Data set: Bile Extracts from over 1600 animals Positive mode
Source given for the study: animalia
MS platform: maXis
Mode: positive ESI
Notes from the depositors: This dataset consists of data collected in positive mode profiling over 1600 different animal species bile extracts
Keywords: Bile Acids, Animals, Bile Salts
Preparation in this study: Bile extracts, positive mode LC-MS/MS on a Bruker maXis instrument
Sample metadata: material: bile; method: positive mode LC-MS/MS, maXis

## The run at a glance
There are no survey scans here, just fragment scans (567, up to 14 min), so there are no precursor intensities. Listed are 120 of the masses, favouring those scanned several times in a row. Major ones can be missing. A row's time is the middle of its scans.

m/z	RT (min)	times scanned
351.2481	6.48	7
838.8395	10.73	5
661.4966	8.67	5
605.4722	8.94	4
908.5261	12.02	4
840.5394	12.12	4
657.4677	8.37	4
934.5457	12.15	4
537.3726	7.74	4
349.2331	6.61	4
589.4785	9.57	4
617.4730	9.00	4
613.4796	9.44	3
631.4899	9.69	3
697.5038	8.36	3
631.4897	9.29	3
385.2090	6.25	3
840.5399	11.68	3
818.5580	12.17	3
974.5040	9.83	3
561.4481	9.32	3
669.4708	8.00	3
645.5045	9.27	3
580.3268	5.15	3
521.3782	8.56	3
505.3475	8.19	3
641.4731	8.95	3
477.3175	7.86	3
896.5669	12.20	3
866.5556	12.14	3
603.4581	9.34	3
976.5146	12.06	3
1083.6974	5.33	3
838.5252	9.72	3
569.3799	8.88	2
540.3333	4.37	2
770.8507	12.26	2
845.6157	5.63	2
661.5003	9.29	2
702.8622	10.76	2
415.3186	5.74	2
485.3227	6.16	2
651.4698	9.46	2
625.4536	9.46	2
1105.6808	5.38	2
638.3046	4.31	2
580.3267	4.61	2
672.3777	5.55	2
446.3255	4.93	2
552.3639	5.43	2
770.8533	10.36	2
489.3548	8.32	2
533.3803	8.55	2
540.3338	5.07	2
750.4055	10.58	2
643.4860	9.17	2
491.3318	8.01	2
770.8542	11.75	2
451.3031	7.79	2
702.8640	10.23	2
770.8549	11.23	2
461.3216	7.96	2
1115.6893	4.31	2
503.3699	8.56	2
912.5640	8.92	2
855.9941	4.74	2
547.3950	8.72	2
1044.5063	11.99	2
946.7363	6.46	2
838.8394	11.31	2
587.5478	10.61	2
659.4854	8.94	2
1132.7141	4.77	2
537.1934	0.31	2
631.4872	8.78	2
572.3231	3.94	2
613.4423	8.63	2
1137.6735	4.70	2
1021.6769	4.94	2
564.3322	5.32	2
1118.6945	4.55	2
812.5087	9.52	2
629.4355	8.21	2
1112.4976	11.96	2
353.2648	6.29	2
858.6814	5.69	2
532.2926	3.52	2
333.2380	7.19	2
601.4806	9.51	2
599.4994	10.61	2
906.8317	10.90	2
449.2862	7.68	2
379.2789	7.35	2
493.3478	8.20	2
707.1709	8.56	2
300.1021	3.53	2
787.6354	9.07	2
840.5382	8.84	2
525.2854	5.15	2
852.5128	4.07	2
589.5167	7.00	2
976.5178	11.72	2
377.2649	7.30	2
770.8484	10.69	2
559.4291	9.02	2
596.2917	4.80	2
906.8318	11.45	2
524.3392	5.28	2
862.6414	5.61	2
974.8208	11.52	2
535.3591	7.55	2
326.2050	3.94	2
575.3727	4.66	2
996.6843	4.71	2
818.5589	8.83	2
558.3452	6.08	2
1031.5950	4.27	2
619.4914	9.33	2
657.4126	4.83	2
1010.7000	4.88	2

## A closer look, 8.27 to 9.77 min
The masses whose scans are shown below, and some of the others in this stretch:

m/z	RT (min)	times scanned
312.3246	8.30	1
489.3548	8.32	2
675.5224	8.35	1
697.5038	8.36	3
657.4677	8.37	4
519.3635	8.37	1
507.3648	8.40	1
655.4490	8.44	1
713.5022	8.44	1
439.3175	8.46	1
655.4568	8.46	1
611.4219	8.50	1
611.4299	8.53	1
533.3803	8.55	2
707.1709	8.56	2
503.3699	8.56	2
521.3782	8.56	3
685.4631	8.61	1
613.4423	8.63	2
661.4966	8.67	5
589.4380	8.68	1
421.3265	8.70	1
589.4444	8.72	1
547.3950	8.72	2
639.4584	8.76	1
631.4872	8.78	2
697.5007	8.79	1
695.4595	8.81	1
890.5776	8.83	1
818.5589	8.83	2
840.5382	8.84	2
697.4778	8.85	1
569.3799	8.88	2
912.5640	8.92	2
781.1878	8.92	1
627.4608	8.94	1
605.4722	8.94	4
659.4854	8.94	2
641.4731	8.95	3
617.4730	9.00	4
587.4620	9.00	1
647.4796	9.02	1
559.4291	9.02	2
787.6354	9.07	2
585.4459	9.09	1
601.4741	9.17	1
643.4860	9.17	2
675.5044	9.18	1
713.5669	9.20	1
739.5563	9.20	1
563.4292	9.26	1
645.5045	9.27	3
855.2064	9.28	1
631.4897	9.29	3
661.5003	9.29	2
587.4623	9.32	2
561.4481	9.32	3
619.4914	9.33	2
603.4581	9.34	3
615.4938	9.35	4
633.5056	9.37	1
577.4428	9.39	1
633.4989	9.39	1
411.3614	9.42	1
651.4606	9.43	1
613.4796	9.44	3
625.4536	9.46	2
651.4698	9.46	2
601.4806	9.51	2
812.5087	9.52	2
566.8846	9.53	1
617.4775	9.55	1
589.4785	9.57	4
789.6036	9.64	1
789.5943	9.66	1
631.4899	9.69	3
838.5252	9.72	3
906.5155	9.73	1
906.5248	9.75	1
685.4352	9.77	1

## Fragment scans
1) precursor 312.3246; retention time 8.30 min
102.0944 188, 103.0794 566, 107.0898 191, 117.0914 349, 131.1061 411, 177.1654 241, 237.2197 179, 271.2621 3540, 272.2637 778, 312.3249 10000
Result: Ion formula C20H42NO+; adduct and structure open. A better scan would help confirm this.

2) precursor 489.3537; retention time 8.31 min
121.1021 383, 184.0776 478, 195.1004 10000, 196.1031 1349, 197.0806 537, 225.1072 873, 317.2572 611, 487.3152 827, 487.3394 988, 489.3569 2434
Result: Ion C28H50NaO5+, likely [M+Na]+ of C28H50O5; structure open. A better scan would help confirm this. Estimated probability 0.81.
Annotated peaks: 197.0806: C10H13O4+; 225.1072: C10H18NaO4+; 489.3569: C28H50NaO5+ precursor

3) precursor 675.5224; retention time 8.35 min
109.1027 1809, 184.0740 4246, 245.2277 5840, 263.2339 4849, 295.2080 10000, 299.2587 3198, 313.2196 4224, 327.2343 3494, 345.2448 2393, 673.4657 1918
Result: Unknown.

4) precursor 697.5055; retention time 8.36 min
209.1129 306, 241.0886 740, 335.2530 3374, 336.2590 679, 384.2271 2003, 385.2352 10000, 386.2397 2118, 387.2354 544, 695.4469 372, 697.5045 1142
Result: Tentative composition C38H75NaO7P+. This ion alone may not settle the call. Estimated probability 0.79.
Annotated peaks: 335.2530: C19H36NaO3+; 385.2352: C17H38O7P+

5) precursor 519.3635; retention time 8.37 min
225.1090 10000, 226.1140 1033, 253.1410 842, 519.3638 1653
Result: Tentative formulas, best first: C26H51N2O8+ 0.12.

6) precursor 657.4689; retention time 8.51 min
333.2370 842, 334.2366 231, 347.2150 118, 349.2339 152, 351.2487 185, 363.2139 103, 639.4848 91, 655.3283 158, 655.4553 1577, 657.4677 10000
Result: Tentative formulas, best first: C35H65N2O9+ 0.40.

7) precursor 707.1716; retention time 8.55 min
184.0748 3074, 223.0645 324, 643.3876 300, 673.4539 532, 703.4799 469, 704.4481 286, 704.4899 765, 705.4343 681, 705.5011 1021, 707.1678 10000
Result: Reads as siloxane background ion. A better scan would help confirm this. Estimated probability 0.93.

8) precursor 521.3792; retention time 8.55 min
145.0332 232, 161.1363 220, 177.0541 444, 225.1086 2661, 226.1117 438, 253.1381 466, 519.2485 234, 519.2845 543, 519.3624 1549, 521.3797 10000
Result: Unassigned.

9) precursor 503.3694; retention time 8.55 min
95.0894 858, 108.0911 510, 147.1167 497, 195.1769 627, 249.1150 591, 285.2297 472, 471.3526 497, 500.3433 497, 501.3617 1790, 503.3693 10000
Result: Low-mass fragments fit 147.1167 C11H15+.

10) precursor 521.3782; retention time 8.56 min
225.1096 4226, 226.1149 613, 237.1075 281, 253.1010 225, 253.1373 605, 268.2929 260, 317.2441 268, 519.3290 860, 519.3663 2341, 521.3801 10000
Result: Tentative formulas, best first: C26H53N2O8+ 0.09.

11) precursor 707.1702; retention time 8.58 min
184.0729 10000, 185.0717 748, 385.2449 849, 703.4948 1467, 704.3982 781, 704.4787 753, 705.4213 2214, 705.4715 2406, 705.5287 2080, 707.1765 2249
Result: Reads as siloxane background ion. A better scan would help confirm this. Estimated probability 0.93.

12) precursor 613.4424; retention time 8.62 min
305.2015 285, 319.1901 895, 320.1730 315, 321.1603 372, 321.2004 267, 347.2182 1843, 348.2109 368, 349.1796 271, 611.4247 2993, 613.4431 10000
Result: Tentative composition C36H62NaO6+. This ion alone may not settle the call. Estimated probability 0.65.
Annotated peaks: 321.2004: C17H30NaO4+; 613.4431: C36H62NaO6+ precursor

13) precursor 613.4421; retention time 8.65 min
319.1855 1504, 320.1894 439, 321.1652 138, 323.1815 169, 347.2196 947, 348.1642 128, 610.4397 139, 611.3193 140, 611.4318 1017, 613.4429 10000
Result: Ion C32H59F2N6OS+; neutral C32H58F2N6OS, RDBE 6; structure open.
Annotated peaks: 348.1642: C14H24F2N5OS+; 613.4429: C32H59F2N6OS+ precursor

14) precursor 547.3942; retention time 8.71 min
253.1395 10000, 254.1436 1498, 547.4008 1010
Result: Tentative composition C33H55O6+. A better scan would help confirm this. Some main peaks are unassigned, so the spectrum may be mixed.

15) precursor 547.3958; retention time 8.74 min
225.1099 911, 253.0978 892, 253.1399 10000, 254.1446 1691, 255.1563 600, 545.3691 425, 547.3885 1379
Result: Ion formula C33H55O6+; adduct and structure open. A better scan would help confirm this. Some main peaks are unassigned, so the spectrum may be mixed.

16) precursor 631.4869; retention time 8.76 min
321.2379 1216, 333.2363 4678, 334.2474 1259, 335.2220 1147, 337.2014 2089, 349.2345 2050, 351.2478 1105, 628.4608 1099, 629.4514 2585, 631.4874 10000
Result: Tentative composition C37H68NaO6+. A better scan would help confirm this. Estimated probability 0.73.
Annotated peaks: 321.2379: C18H34NaO3+; 333.2363: C19H34NaO3+; 337.2014: C19H29O5+; 351.2478: C19H36NaO4+; 631.4874: C37H68NaO6+ precursor

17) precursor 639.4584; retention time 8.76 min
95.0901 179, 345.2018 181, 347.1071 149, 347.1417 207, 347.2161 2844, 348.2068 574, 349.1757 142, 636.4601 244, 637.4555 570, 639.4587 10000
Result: Tentative composition C38H64NaO6+. This ion alone may not settle the call. Estimated probability 0.60.
Annotated peaks: 345.2018: C19H30NaO4+; 347.2161: C19H32NaO4+; 639.4587: C38H64NaO6+ precursor

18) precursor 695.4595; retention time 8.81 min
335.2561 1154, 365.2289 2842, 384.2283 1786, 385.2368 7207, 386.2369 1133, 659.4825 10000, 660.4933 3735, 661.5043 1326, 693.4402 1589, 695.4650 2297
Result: Tentative composition C39H69KNaO6+. This ion alone may not settle the call.

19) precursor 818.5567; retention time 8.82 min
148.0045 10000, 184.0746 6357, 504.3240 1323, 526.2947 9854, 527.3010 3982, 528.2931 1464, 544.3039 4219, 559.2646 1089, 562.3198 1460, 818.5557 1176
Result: Tentative composition C45H82NNaO8P+.

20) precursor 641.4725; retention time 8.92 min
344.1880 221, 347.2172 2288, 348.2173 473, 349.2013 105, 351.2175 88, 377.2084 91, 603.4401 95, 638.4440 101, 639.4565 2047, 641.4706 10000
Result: Tentative composition C40H65O6+. A better scan would help confirm this.

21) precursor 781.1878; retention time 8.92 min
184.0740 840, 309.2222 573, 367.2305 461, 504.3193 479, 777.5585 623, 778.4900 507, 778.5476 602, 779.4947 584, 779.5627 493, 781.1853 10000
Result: Reads as siloxane background ion. A better scan would help confirm this. Estimated probability 0.93.

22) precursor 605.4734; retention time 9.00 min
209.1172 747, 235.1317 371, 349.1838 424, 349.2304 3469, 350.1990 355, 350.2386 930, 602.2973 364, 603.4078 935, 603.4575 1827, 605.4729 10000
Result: Tentative composition C37H65O6+. A better scan would help confirm this.

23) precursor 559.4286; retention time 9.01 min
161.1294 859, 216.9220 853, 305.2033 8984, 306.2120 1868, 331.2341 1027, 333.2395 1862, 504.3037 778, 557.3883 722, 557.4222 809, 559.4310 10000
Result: Tentative composition C33H60NaO5+. A better scan would help confirm this. Some main peaks are unassigned, so the spectrum may be mixed.

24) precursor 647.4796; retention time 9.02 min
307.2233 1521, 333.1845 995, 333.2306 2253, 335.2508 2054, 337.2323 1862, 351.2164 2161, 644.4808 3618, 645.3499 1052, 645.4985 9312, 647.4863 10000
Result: Tentative composition C37H68NaO7+. A better scan would help confirm this.

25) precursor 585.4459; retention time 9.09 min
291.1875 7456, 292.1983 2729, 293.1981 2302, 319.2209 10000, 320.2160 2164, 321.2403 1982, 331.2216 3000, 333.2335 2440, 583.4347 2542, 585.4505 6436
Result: Unknown.

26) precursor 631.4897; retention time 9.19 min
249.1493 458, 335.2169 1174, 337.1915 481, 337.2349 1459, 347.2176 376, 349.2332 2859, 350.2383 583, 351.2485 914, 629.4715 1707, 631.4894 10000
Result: Tentative composition C37H68NaO6+.
Annotated peaks: 249.1493: C15H21O3+; 335.2169: C18H32NaO4+; 347.2176: C19H32NaO4+; 349.2332: C19H34NaO4+; 351.2485: C19H36NaO4+; 631.4894: C37H68NaO6+ precursor

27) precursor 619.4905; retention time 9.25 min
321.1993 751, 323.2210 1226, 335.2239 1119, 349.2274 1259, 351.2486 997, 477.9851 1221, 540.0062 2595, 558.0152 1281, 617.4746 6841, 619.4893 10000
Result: Tentative composition C38H67O6+. A better scan would help confirm this.

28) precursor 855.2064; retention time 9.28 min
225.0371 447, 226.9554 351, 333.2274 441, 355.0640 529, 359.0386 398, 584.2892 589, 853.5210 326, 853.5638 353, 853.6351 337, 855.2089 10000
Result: Tentative composition C42H40NaO18+. A better scan would help confirm this.

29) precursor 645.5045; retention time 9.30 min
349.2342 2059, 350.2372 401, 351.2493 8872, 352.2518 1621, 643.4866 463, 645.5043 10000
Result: Tentative composition C38H70NaO6+. A better scan would help confirm this. Estimated probability 0.75.

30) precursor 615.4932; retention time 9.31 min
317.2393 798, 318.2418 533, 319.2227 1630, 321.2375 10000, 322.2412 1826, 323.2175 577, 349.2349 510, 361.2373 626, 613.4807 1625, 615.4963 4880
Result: Ion C37H68NaO5+, likely [M+Na]+ of C37H68O5; structure open. Estimated probability 0.88. Likely class: Fatty Acyls.
Annotated peaks: 319.2227: C18H32NaO3+; 321.2375: C18H34NaO3+; 323.2175: C17H32NaO4+; 361.2373: C20H34NaO4+; 615.4963: C37H68NaO5+ precursor
Candidates for C37H68O5 [M+Na]+, with the chance of each: 0.28 CCCCCCC(O)CC=CCCCCCCCC(=O)OC(CC=CCCCCCCCC(=O)OC)CCCCCC; 0.04 17,18,19-trihydroxyheptatriaconta-7,28-diene-16,20-dione, CCCCCCC=CCCCCCCCC(=O)C(O)C(O)C(O)C(=O)CCCCCCCC=CCCCCCCCC; 0.68 none of these

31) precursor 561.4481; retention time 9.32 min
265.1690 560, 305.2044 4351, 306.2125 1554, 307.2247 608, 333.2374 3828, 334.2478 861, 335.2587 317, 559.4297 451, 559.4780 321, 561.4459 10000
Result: Tentative composition C33H62NaO5+. A better scan would help confirm this.

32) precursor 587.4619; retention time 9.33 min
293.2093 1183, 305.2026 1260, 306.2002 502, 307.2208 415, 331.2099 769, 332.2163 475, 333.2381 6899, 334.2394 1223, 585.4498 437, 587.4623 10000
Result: Tentative composition C35H64NaO5+.
Annotated peaks: 333.2381: C19H34NaO3+; 587.4623: C35H64NaO5+ precursor

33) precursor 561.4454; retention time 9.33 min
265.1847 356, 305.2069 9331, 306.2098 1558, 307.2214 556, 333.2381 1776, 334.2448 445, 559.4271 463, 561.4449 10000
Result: Tentative composition C33H62NaO5+.
Annotated peaks: 305.2069: C17H30NaO3+; 307.2214: C17H32NaO3+; 333.2381: C19H34NaO3+; 561.4449: C33H62NaO5+ precursor

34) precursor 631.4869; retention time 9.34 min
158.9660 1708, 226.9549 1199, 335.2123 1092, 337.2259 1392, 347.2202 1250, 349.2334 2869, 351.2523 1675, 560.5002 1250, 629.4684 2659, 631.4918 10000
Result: Ion formula C37H68NaO6+; adduct and structure open. A better scan would help confirm this.

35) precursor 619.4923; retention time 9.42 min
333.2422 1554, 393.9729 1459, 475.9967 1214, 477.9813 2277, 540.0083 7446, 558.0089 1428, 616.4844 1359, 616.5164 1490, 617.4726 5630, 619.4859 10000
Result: Tentative composition C38H67O6+. A better scan would help confirm this.

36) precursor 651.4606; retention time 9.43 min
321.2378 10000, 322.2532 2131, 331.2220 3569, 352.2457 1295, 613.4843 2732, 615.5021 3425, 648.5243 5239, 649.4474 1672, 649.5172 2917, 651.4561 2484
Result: No annotation.

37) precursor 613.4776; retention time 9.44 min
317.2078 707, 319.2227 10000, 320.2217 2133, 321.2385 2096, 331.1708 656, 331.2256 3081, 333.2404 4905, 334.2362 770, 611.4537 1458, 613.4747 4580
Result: Tentative composition C37H66NaO5+. Estimated probability 0.73.
Annotated peaks: 319.2227: C18H32NaO3+; 321.2385: C18H34NaO3+; 613.4747: C37H66NaO5+ precursor

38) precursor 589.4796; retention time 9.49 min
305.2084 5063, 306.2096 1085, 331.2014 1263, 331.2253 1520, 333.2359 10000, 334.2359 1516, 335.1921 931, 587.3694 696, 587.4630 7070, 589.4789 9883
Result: Ion formula C35H66NaO5+; adduct and structure open. A better scan would help confirm this.

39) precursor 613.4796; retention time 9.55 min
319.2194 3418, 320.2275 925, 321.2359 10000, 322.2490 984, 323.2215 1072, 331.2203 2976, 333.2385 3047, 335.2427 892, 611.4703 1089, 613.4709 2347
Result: Tentative composition C37H66NaO5+. A better scan would help confirm this. Some main peaks are unassigned, so the spectrum may be mixed.

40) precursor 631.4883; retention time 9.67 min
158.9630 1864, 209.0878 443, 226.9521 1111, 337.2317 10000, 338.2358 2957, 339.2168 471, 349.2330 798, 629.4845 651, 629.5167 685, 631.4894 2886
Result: Tentative formulas, best first: C34H67N2O8+ 0.09.

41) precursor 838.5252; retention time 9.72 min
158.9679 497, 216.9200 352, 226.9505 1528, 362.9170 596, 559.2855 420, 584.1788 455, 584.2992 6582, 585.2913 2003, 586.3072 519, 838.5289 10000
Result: Tentative composition C44H82KNO9P+. This ion alone may not settle the call.

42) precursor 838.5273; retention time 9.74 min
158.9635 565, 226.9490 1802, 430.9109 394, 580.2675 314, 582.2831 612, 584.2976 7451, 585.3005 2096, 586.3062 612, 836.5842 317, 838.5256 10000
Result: Tentative composition C44H82KNO9P+. This ion alone may not settle the call.

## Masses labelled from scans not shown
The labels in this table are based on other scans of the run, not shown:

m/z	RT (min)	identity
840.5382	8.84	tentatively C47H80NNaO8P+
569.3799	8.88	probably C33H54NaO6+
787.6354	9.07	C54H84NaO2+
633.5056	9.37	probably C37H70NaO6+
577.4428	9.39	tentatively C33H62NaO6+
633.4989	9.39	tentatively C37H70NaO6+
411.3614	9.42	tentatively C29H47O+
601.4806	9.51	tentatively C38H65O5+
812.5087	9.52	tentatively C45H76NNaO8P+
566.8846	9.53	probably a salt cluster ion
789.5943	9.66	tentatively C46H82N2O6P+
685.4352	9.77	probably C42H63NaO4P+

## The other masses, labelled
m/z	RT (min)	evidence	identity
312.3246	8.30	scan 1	probably C20H42NO+
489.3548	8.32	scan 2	probably C28H50O5 [M+Na]+
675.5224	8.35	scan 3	no label
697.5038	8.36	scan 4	tentatively C38H75NaO7P+
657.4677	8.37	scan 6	no label
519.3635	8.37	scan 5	no label
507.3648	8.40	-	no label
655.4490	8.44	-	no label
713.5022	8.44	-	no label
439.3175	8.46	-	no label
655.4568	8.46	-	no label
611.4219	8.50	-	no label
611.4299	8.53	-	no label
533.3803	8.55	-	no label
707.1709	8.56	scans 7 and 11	probably a siloxane background ion
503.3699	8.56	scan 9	no label
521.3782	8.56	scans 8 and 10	no label
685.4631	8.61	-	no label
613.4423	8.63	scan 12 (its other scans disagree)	tentatively C36H62NaO6+
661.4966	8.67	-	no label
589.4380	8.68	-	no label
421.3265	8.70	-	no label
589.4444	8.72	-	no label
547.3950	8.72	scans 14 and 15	tentatively C33H55O6+ (the spectrum may be mixed)
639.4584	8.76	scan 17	tentatively C38H64NaO6+
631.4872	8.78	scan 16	tentatively C37H68NaO6+
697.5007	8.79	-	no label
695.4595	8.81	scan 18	tentatively C39H69KNaO6+
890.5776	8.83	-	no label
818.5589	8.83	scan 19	tentatively C45H82NNaO8P+
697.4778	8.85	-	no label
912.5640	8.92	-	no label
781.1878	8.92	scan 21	probably a siloxane background ion
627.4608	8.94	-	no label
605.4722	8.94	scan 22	tentatively C37H65O6+
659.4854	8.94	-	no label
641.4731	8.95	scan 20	tentatively C40H65O6+
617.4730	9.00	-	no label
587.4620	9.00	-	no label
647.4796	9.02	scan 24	tentatively C37H68NaO7+
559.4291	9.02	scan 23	tentatively C33H60NaO5+ (the spectrum may be mixed)
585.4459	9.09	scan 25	no label
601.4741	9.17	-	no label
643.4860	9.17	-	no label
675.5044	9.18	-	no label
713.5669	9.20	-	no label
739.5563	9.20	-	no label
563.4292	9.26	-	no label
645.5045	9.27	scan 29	tentatively C38H70NaO6+
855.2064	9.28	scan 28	tentatively C42H40NaO18+
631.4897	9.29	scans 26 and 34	tentatively C37H68NaO6+
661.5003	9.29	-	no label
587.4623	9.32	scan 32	tentatively C35H64NaO5+
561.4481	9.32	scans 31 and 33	tentatively C33H62NaO5+
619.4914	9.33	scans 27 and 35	tentatively C38H67O6+
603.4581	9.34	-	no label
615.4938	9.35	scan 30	probably C37H68O5 [M+Na]+
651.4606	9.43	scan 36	no label
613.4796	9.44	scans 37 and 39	tentatively C37H66NaO5+
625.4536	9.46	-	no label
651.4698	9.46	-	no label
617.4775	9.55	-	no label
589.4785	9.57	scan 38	probably C35H66NaO5+
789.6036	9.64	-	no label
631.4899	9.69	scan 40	no label
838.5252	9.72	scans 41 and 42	tentatively C44H82KNO9P+
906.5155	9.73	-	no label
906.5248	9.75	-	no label